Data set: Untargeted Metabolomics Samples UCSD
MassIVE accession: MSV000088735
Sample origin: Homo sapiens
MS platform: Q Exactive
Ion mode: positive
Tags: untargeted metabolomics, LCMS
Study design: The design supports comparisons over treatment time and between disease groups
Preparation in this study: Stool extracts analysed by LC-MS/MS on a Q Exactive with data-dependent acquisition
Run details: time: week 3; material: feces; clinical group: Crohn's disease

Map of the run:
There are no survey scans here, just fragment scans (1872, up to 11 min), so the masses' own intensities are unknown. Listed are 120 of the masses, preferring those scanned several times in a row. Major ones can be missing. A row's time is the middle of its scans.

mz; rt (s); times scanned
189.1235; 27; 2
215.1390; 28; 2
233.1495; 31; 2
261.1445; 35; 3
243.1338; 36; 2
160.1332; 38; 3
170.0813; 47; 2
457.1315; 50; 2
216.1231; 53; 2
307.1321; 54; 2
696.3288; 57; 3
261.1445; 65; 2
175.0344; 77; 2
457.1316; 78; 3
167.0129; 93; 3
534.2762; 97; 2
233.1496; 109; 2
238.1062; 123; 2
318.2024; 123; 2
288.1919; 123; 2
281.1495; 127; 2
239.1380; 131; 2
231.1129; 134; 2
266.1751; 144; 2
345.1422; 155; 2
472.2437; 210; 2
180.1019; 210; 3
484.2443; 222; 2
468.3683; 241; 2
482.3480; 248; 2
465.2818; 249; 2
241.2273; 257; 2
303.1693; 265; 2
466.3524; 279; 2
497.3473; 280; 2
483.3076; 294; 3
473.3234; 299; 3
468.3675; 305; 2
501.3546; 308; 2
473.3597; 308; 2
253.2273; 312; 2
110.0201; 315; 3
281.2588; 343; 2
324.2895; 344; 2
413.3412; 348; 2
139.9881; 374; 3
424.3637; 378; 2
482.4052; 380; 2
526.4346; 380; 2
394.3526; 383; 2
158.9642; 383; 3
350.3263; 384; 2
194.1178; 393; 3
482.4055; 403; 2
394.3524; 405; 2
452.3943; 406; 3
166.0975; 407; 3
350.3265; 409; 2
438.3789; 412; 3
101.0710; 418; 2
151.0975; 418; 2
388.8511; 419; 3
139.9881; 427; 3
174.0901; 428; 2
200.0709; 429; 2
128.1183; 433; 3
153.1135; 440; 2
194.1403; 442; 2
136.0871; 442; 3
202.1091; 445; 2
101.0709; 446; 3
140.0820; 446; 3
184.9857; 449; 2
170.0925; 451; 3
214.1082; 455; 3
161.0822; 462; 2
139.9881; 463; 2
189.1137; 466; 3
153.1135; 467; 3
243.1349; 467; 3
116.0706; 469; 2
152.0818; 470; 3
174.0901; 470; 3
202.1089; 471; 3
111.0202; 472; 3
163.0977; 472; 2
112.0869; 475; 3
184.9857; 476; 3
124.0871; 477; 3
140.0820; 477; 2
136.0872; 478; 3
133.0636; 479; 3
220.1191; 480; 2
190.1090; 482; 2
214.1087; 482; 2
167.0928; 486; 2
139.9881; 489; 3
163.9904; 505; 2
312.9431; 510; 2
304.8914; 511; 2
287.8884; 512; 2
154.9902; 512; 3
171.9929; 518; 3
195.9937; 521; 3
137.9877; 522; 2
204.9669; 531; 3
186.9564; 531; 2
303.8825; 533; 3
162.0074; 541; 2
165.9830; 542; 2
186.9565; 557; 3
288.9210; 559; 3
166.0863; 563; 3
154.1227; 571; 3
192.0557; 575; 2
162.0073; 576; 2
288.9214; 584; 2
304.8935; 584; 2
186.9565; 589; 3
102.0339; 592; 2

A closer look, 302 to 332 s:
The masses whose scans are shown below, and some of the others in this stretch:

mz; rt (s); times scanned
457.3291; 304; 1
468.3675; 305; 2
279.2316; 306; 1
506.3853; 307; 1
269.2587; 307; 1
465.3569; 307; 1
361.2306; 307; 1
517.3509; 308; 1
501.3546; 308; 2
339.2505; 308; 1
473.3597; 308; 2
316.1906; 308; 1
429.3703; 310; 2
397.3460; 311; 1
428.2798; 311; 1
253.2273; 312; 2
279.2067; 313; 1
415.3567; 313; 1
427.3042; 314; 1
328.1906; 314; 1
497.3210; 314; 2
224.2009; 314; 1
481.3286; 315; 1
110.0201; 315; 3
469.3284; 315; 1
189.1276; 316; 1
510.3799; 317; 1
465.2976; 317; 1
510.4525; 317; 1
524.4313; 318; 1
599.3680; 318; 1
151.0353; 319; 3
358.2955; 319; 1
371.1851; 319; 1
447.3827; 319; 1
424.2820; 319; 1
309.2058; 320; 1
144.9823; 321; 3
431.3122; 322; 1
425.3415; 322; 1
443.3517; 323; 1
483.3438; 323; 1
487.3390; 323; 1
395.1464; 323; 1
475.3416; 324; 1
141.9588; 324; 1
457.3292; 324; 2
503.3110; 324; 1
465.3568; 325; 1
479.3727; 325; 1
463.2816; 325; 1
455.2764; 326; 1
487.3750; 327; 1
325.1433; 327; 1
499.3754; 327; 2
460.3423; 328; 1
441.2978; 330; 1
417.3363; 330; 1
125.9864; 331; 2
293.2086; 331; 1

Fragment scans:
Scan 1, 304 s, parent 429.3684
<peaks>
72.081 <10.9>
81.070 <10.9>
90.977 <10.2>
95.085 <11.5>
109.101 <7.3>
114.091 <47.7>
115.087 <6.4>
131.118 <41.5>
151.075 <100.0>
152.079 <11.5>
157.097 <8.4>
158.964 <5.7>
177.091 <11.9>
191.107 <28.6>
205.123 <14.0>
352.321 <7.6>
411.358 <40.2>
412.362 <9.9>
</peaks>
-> Best ion formula, uncertain: C24H49N2O4+. Estimated probability 0.80.
Assigned peaks:
  411.358 = C24H47N2O3+ (loss of H2O)
  352.321 = C22H42NO2+ (loss of C2H7NO2)
  205.123 = C13H17O2+
  191.107 = C12H15O2+
  177.091 = C11H13O2+
  157.097 = C7H13N2O2+
  151.075 = C9H11O2+
  131.118 = C6H15N2O+
  115.087 = C5H11N2O+
  114.091 = C6H12NO+
  109.101 = C8H13+
  95.085 = C7H11+
  81.070 = C6H9+
  72.081 = C4H10N+

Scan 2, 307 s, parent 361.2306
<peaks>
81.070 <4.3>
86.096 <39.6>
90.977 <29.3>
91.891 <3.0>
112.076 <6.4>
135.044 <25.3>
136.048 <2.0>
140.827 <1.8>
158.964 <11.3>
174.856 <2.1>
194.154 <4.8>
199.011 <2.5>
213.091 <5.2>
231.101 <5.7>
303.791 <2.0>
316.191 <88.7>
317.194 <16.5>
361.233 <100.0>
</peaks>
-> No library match. No confident formula. By mass alone: 112.076 C6H10NO+, 86.096 C5H12N+. Often a marker: 86.096 (leucine or isoleucine immonium); isomers are possible.

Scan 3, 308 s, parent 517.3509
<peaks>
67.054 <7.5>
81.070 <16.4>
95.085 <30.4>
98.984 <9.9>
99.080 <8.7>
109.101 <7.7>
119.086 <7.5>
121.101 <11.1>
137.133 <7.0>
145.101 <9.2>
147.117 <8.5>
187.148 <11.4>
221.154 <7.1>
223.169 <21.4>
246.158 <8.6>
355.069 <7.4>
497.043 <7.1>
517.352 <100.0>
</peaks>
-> Best ion formula, uncertain: C29H50NaO6+. This ion alone may not settle the call. Estimated probability 0.52.
Assigned peaks:
  517.352 = precursor
  223.169 = C14H23O2+
  221.154 = C14H21O2+
  187.148 = C14H19+
  147.117 = C11H15+
  145.101 = C11H13+
  137.133 = C10H17+
  121.101 = C9H13+
  119.086 = C9H11+
  109.101 = C8H13+
  99.080 = C6H11O+
  95.085 = C7H11+
  81.070 = C6H9+
  67.054 = C5H7+

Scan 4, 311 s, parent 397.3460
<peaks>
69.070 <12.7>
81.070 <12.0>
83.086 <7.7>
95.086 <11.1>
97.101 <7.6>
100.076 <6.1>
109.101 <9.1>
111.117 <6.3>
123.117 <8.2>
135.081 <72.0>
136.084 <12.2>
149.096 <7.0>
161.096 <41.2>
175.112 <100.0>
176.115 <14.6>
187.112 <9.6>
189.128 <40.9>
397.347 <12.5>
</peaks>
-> The ion is C28H45O+. Estimated probability 0.94.
Assigned peaks:
  397.347 = precursor
  189.128 = C13H17O+
  187.112 = C13H15O+
  175.112 = C12H15O+
  161.096 = C11H13O+
  149.096 = C10H13O+
  135.081 = C9H11O+
  123.117 = C9H15+
  111.117 = C8H15+
  109.101 = C8H13+
  97.101 = C7H13+
  95.086 = C7H11+
  83.086 = C6H11+
  81.070 = C6H9+
  69.070 = C5H9+
Structure candidates, most likely first:
  0.14 CC(C)=CCCC(C)CCCC(C)=CCCC1(C)CCc2cc(C)cc(C)c2O1 as [M+H]+
  0.05 CC(=CCCC1(C)CCc2cc(O)c(C)c(C)c2O1)CCCC(C)CCCC(C)C as [M+H-H2O]+
  0.81 other

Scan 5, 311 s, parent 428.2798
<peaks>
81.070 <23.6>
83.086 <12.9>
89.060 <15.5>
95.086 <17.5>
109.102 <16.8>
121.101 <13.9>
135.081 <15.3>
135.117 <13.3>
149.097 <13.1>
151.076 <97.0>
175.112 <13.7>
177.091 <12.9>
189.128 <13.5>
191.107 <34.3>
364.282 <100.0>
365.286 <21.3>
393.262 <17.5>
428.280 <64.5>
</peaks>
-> Best ion formula, uncertain: C26H38NO4+. Estimated probability 0.51.
Assigned peaks:
  428.280 = precursor
  191.107 = C12H15O2+
  189.128 = C13H17O+
  177.091 = C11H13O2+
  175.112 = C12H15O+
  151.076 = C9H11O2+
  149.097 = C10H13O+
  135.117 = C10H15+
  135.081 = C9H11O+
  121.101 = C9H13+
  109.102 = C8H13+
  95.086 = C7H11+
  83.086 = C6H11+
  81.070 = C6H9+

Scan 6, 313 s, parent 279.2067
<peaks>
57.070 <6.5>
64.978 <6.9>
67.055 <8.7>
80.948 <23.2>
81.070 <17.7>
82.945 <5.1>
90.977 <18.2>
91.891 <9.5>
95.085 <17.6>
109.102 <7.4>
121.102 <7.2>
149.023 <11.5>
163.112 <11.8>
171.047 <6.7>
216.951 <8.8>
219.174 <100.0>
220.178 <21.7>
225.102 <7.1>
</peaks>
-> C16H27N2O2+; most likely C16H26N2O2 as [M+H]+. No structure assigned. Estimated probability 0.94. Class: Benzene and substituted derivatives.
Assigned peaks:
  219.174 = C15H23O+ (loss of CH4N2O)
  163.112 = C11H15O+
  121.102 = C9H13+
  109.102 = C8H13+
  95.085 = C7H11+
  81.070 = C6H9+
  67.055 = C5H7+
  57.070 = C4H9+

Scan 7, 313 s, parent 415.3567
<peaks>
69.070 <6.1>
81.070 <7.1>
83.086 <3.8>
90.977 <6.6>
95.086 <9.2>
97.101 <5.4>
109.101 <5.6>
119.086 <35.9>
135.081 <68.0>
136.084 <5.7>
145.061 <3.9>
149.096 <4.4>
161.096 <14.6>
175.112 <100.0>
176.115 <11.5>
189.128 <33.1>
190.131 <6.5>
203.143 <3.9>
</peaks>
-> The ion is C28H47O2+. Estimated probability 0.98.
Assigned peaks:
  189.128 = C13H17O+
  175.112 = C12H15O+
  161.096 = C11H13O+
  149.096 = C10H13O+
  135.081 = C9H11O+
  119.086 = C9H11+
  109.101 = C8H13+
  97.101 = C7H13+
  95.086 = C7H11+
  81.070 = C6H9+
  69.070 = C5H9+

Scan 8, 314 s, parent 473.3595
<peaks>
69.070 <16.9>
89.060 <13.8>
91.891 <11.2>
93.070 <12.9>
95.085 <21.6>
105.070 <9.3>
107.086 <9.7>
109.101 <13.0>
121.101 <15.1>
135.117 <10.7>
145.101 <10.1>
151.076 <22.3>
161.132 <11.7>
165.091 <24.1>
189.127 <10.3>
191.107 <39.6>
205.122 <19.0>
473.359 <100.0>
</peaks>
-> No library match. Candidate ion formulas, none certain: C25H49N2O6+, score 0.20. By mass alone: 165.091 C10H13O2+, 161.132 C12H17+, 151.076 C9H11O2+, 145.101 C11H13+, 135.117 C10H15+, 121.101 C9H13+, 109.101 C8H13+, 107.086 C8H11+, 105.070 C8H9+, 95.085 C7H11+, 93.070 C7H9+, 89.060 C4H9O2+, 69.070 C5H9+. Often a marker: 89.060 (polyethylene glycol unit); isomers are possible.

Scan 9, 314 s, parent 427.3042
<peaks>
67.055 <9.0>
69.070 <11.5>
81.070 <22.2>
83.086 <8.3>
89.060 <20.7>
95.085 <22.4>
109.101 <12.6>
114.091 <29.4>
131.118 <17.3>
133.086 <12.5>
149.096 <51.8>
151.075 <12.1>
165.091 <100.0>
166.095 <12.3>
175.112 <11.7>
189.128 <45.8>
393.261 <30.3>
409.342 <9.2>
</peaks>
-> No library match. No confident formula. By mass alone: 149.096 C10H13O+, 133.086 C6H13O3+, 131.118 C6H15N2O+, 114.091 C6H12NO+, 109.101 C8H13+, 95.085 C7H11+, 89.060 C4H9O2+, 83.086 C6H11+, 81.070 C6H9+, 69.070 C5H9+, 67.055 C5H7+. Often a marker: 89.060 (polyethylene glycol unit); isomers are possible.

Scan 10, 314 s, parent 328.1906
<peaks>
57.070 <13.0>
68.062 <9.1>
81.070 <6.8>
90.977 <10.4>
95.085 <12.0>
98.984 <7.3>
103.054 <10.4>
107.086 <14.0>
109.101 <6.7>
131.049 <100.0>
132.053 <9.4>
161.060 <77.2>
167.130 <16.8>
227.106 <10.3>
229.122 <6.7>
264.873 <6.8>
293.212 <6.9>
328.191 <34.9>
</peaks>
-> The ion is C20H26NO3+. Estimated probability 1.00.
Assigned peaks:
  328.191 = precursor
  229.122 = C15H17O2+ (loss of C5H9NO)
  227.106 = C15H15O2+
  161.060 = C10H9O2+
  131.049 = C9H7O+
  109.101 = C8H13+
  107.086 = C8H11+
  103.054 = C8H7+
  95.085 = C7H11+
  81.070 = C6H9+
  57.070 = C4H9+

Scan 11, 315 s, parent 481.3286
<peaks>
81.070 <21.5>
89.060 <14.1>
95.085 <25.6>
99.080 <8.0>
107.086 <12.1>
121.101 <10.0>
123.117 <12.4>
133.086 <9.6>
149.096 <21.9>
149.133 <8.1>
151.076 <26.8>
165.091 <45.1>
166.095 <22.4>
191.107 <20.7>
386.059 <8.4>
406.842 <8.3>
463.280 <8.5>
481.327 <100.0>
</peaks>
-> Best ion formula, uncertain: C29H46NaO4+. This ion alone may not settle the call. Estimated probability 0.88.
Assigned peaks:
  481.327 = precursor
  191.107 = C12H15O2+
  165.091 = C10H13O2+
  151.076 = C9H11O2+
  149.133 = C11H17+
  149.096 = C10H13O+
  123.117 = C9H15+
  121.101 = C9H13+
  107.086 = C8H11+
  99.080 = C6H11O+
  95.085 = C7H11+
  81.070 = C6H9+

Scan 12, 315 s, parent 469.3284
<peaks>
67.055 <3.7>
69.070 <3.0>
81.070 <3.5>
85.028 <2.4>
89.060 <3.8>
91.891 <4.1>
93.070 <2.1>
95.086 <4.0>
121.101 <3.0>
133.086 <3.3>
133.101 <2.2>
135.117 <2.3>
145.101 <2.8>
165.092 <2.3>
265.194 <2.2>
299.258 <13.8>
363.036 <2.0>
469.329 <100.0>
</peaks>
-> Best ion formula, uncertain: C28H46NaO4+. Estimated probability 0.57.
Assigned peaks:
  469.329 = precursor
  299.258 = C18H35O3+
  165.092 = C10H13O2+
  145.101 = C11H13+
  135.117 = C10H15+
  133.101 = C10H13+
  121.101 = C9H13+
  95.086 = C7H11+
  93.070 = C7H9+
  85.028 = C4H5O2+
  81.070 = C6H9+
  69.070 = C5H9+
  67.055 = C5H7+

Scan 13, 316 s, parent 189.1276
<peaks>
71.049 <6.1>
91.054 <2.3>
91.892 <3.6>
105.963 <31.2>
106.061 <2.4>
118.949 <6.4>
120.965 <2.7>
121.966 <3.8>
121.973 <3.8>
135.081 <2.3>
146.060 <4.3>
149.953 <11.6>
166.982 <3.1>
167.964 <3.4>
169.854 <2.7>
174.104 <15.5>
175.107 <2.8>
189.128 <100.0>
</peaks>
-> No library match. No confident formula. By mass alone: 91.054 C7H7+, 71.049 C4H7O+.

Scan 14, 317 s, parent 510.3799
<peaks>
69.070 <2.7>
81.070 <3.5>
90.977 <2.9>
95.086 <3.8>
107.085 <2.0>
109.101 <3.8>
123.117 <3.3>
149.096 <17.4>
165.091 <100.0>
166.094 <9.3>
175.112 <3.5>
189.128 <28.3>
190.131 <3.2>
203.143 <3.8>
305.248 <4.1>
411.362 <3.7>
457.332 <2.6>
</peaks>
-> Best ion formula, uncertain: C29H52NO6+. Estimated probability 0.66.
Assigned peaks:
  305.248 = C20H33O2+
  189.128 = C13H17O+
  165.091 = C10H13O2+
  149.096 = C10H13O+

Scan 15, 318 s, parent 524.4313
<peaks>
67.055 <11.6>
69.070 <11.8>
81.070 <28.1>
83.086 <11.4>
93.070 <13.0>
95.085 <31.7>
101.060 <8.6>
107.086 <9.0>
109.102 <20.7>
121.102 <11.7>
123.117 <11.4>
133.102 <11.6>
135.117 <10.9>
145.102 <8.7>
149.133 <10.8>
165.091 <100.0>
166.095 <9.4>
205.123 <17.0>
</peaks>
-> Best ion formula, uncertain: C31H58NO5+. Estimated probability 0.77.
Assigned peaks:
  205.123 = C13H17O2+
  165.091 = C10H13O2+
  149.133 = C11H17+
  145.102 = C11H13+
  135.117 = C10H15+
  133.102 = C10H13+
  123.117 = C9H15+
  121.102 = C9H13+
  109.102 = C8H13+
  107.086 = C8H11+
  101.060 = C5H9O2+
  95.085 = C7H11+
  93.070 = C7H9+
  83.086 = C6H11+
  81.070 = C6H9+
  69.070 = C5H9+
  67.055 = C5H7+

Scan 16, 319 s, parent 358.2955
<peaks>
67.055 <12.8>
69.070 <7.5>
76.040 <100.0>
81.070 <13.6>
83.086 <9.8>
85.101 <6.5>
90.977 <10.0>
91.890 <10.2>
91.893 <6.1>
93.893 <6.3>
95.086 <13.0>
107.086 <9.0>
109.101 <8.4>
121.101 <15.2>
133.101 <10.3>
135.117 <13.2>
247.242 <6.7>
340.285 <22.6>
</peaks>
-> The ion is C20H40NO4+. Estimated probability 1.00. Class: Carboxylic acids and derivatives.
Assigned peaks:
  340.285 = C20H38NO3+ (loss of H2O)
  247.242 = C18H31+
  135.117 = C10H15+
  133.101 = C10H13+
  121.101 = C9H13+
  109.101 = C8H13+
  107.086 = C8H11+
  95.086 = C7H11+
  85.101 = C6H13+
  83.086 = C6H11+
  81.070 = C6H9+
  76.040 = C2H6NO2+
  69.070 = C5H9+
  67.055 = C5H7+

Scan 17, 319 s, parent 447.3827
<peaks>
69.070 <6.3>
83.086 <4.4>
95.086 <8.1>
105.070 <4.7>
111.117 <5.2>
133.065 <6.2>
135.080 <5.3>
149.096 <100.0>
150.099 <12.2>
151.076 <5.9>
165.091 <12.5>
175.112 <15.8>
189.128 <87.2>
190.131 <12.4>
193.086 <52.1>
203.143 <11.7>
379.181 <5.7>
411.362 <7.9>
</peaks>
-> C29H51O3+; most likely C29H50O3 as [M+H]+. No structure assigned. Estimated probability 0.92. Class: Prenol lipids.
Assigned peaks:
  411.362 = C29H47O+ (loss of 2 H2O)
  203.143 = C14H19O+
  193.086 = C11H13O3+
  189.128 = C13H17O+
  175.112 = C12H15O+
  165.091 = C10H13O2+
  151.076 = C9H11O2+
  149.096 = C10H13O+
  135.080 = C9H11O+
  133.065 = C9H9O+
  111.117 = C8H15+
  105.070 = C8H9+
  95.086 = C7H11+
  83.086 = C6H11+
  69.070 = C5H9+
Structure candidates for C29H50O3 [M+H]+, most likely first:
  0.07 13-hydroxy-alpha-tocopherol, Cc1c(C)c2c(c(C)c1O)CCC(C)(CCCC(C)CCCC(C)CCCC(C)CO)O2
  0.05 Cc1c(C)c2c(c(C)c1O)CCC(C)(CCCC(C)CCCC(C)CCCC(C)(C)O)O2
  0.03 Tocopherylquinone, CC1=C(C)C(=O)C(CCC(C)(O)CCCC(C)CCCC(C)CCCC(C)C)=C(C)C1=O
  0.85 other

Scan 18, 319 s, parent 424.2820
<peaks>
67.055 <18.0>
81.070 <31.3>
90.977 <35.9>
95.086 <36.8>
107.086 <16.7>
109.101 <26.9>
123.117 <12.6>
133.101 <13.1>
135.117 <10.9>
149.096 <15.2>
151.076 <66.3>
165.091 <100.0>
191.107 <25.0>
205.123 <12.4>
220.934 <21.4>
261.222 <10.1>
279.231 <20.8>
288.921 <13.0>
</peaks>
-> Best ion formula, uncertain: C20H43NO6P+. Estimated probability 0.87. Class: Glycerophospholipids. This scan alone may not settle the call.
Assigned peaks:
  279.231 = C18H31O2+
  261.222 = C18H29O+
  205.123 = C13H17O2+
  191.107 = C12H15O2+
  165.091 = C10H13O2+
  151.076 = C9H11O2+
  149.096 = C10H13O+
  135.117 = C10H15+
  133.101 = C10H13+
  123.117 = C9H15+
  109.101 = C8H13+
  107.086 = C8H11+
  95.086 = C7H11+
  81.070 = C6H9+
  67.055 = C5H7+

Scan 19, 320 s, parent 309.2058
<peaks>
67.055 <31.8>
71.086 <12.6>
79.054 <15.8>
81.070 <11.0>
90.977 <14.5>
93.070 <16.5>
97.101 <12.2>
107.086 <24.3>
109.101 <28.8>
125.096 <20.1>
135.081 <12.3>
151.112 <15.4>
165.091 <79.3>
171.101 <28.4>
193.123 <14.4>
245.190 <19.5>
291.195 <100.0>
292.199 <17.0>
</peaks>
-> The ion is C18H29O4+. Estimated probability 1.00.
Assigned peaks:
  291.195 = C18H27O3+ (loss of H2O)
  245.190 = C17H25O+ (loss of CH2O2 + H2O)
  193.123 = C12H17O2+
  171.101 = C9H15O3+
  165.091 = C10H13O2+
  151.112 = C10H15O+
  135.081 = C9H11O+
  125.096 = C8H13O+
  109.101 = C8H13+
  107.086 = C8H11+
  97.101 = C7H13+
  93.070 = C7H9+
  81.070 = C6H9+
  79.054 = C6H7+
  71.086 = C5H11+
  67.055 = C5H7+

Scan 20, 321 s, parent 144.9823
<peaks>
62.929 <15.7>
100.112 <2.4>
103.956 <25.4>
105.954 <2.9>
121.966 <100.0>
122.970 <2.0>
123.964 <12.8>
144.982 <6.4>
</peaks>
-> Reads as inorganic or metal-containing ion. Estimated probability 0.80.

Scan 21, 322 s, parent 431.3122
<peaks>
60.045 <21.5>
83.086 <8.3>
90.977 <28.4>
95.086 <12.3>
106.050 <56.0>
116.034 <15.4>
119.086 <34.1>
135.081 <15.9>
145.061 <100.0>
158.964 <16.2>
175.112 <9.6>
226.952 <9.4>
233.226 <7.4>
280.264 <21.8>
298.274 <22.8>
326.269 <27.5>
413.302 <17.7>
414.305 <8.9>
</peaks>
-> C22H43N2O6+; most likely C22H42N2O6 as [M+H]+. No structure assigned. Estimated probability 0.96. Class: Carboxylic acids and derivatives.
Assigned peaks:
  413.302 = C22H41N2O5+ (loss of H2O)
  326.269 = C19H36NO3+
  298.274 = C18H36NO2+
  280.264 = C18H34NO+
  233.226 = C17H29+
  175.112 = C12H15O+
  145.061 = C5H9N2O3+
  135.081 = C9H11O+
  119.086 = C9H11+
  116.034 = C4H6NO3+
  106.050 = C3H8NO3+
  95.086 = C7H11+
  83.086 = C6H11+
  60.045 = C2H6NO+

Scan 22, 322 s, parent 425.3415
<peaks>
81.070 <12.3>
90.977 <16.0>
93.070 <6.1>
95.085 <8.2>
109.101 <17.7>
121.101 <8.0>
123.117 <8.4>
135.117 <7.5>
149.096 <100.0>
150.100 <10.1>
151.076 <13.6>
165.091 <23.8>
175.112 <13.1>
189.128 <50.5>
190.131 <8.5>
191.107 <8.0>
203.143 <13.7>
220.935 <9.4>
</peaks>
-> [M+H]+ of C29H44O2; a weak lead is alpha-Tocotrienol, CC(C)=CCCC(C)=CCCC(C)=CCCC1(C)CCc2c(C)c(O)c(C)c(C)c2O1 or something close to it. Estimated probability 0.51. Class: Prenol lipids.
Assigned peaks:
  203.143 = C14H19O+
  191.107 = C12H15O2+
  189.128 = C13H17O+
  175.112 = C12H15O+
  165.091 = C10H13O2+
  151.076 = C9H11O2+
  149.096 = C10H13O+
  135.117 = C10H15+
  123.117 = C9H15+
  121.101 = C9H13+
  109.101 = C8H13+
  95.085 = C7H11+
  93.070 = C7H9+
  81.070 = C6H9+
Structure candidates for C29H44O2 [M+H]+, most likely first:
  0.42 alpha-Tocotrienol, CC(C)=CCCC(C)=CCCC(C)=CCCC1(C)CCc2c(C)c(O)c(C)c(C)c2O1
  0.10 CC(=CCCC(C)=CCCC(C)=CCCC1(C)CCc2c(C)cc(C)c(C)c2O1)CO (in silico)
  0.48 other

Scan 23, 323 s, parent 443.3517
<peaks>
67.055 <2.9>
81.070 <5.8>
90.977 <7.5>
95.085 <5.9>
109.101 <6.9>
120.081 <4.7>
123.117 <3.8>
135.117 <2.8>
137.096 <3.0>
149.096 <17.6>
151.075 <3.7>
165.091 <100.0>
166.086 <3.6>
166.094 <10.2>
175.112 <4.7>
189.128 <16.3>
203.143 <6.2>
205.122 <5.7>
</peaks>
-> The ion is C29H47O3+. Estimated probability 1.00. Class: Prenol lipids.
Assigned peaks:
  205.122 = C13H17O2+
  203.143 = C14H19O+
  189.128 = C13H17O+
  175.112 = C12H15O+
  165.091 = C10H13O2+
  149.096 = C10H13O+
  109.101 = C8H13+
  95.085 = C7H11+
  81.070 = C6H9+
Structure candidates, most likely first:
  0.14 13'-carboxy-alpha-tocopherol, Cc1c(C)c2c(c(C)c1O)CCC(C)(CCCC(C)CCCC(C)CCCC(C)C(=O)O)O2 as [M+H-H2O]+
  0.13 CC(C)=CCCC(C)=CCCC(C)=CCCC(C)(O)CCc1c(C)c(O)c(C)c(C)c1O as [M+H]+
  0.73 other

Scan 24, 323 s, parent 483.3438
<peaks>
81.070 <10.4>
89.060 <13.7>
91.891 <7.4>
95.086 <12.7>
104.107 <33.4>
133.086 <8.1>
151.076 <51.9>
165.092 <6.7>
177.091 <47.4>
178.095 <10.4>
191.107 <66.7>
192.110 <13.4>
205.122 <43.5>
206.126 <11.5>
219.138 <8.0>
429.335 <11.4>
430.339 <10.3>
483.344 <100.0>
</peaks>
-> C29H48NaO4+; most likely C29H48O4 as [M+Na]+. No structure assigned. Estimated probability 0.81. Class: Prenol lipids. This ion alone may not settle the call.
Assigned peaks:
  483.344 = precursor
  219.138 = C14H19O2+
  205.122 = C13H17O2+
  191.107 = C12H15O2+
  177.091 = C11H13O2+
  165.092 = C10H13O2+
  151.076 = C9H11O2+
  95.086 = C7H11+
  81.070 = C6H9+

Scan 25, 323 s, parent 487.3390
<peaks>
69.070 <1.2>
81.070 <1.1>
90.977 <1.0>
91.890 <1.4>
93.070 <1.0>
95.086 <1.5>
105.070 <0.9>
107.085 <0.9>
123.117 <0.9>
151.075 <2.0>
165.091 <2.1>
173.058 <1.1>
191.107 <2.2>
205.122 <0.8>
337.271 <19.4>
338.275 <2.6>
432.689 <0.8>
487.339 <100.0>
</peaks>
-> Best ion formula, uncertain: C28H48NaO5+. This ion alone may not settle the call. Estimated probability 0.64.
Assigned peaks:
  487.339 = precursor
  337.271 = C19H38NaO3+
  205.122 = C13H17O2+
  191.107 = C12H15O2+
  173.058 = C9H10NaO2+
  165.091 = C10H13O2+
  151.075 = C9H11O2+
  123.117 = C9H15+
  107.085 = C8H11+
  105.070 = C8H9+
  95.086 = C7H11+
  93.070 = C7H9+
  81.070 = C6H9+
  69.070 = C5H9+

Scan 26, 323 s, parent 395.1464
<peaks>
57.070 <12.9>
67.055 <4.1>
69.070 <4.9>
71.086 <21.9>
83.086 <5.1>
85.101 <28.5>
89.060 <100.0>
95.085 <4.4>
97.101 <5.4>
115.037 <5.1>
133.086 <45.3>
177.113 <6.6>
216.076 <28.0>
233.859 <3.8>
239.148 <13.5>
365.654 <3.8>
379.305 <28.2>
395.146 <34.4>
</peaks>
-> Best ion formula, uncertain: C21H24NaO6+. Estimated probability 0.52.
Assigned peaks:
  395.146 = precursor
  216.076 = C11H13NaO3+•
  115.037 = C3H8NaO3+
  97.101 = C7H13+
  95.085 = C7H11+
  85.101 = C6H13+
  83.086 = C6H11+
  71.086 = C5H11+
  69.070 = C5H9+
  67.055 = C5H7+
  57.070 = C4H9+

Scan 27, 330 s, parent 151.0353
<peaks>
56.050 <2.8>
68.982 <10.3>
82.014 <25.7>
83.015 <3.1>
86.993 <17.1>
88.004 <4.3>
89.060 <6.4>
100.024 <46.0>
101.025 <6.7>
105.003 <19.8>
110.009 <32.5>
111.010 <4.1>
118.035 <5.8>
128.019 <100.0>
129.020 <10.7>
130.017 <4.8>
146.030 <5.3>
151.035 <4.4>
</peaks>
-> Likely magnesium adduct ion: MgC5H7N2O2+. Estimated probability 0.79.

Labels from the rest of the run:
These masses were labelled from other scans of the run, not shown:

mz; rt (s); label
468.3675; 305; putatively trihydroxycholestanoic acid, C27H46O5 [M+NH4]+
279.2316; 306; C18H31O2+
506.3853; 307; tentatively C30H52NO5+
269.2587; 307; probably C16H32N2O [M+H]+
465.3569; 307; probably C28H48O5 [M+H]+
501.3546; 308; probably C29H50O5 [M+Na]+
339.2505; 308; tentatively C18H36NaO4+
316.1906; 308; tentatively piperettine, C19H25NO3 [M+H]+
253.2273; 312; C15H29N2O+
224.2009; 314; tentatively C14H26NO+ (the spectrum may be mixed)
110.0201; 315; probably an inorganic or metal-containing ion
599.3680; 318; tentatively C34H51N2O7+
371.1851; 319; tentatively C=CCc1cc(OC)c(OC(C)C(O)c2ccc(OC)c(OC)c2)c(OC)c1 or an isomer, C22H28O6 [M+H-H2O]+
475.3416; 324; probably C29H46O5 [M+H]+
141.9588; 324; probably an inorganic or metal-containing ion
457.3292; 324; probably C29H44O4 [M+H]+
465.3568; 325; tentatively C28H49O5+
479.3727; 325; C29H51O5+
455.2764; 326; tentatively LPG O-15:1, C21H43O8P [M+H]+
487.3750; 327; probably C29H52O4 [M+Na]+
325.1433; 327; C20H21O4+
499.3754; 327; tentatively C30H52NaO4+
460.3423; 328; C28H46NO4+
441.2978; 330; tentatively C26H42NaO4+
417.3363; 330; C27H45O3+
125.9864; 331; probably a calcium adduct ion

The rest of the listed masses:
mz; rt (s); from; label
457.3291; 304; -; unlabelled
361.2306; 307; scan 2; unlabelled
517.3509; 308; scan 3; tentatively C29H50NaO6+
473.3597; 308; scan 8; unlabelled
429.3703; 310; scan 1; tentatively C24H49N2O4+
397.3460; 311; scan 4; C28H45O+
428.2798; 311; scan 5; tentatively C26H38NO4+
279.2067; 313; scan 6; probably C16H26N2O2 [M+H]+
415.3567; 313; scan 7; C28H47O2+
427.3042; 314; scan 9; unlabelled
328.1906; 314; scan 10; C20H26NO3+
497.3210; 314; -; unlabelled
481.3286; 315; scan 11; tentatively C29H46NaO4+
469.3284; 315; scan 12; tentatively C28H46NaO4+
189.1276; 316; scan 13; unlabelled
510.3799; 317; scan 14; tentatively C29H52NO6+
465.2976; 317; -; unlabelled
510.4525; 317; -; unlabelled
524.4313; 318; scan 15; tentatively C31H58NO5+
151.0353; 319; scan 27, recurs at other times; probably a magnesium adduct ion (perhaps background, or a peak's tail)
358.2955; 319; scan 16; C20H40NO4+
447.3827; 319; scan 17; probably C29H50O3 [M+H]+
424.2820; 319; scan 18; tentatively C20H43NO6P+
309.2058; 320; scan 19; C18H29O4+
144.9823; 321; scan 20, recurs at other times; probably an inorganic or metal-containing ion (perhaps background, or a peak's tail)
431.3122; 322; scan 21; probably C22H42N2O6 [M+H]+
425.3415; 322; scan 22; tentatively alpha-Tocotrienol or an isomer, C29H44O2 [M+H]+
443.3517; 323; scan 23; C29H47O3+
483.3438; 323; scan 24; probably C29H48O4 [M+Na]+
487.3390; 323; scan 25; tentatively C28H48NaO5+
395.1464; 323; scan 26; tentatively C21H24NaO6+
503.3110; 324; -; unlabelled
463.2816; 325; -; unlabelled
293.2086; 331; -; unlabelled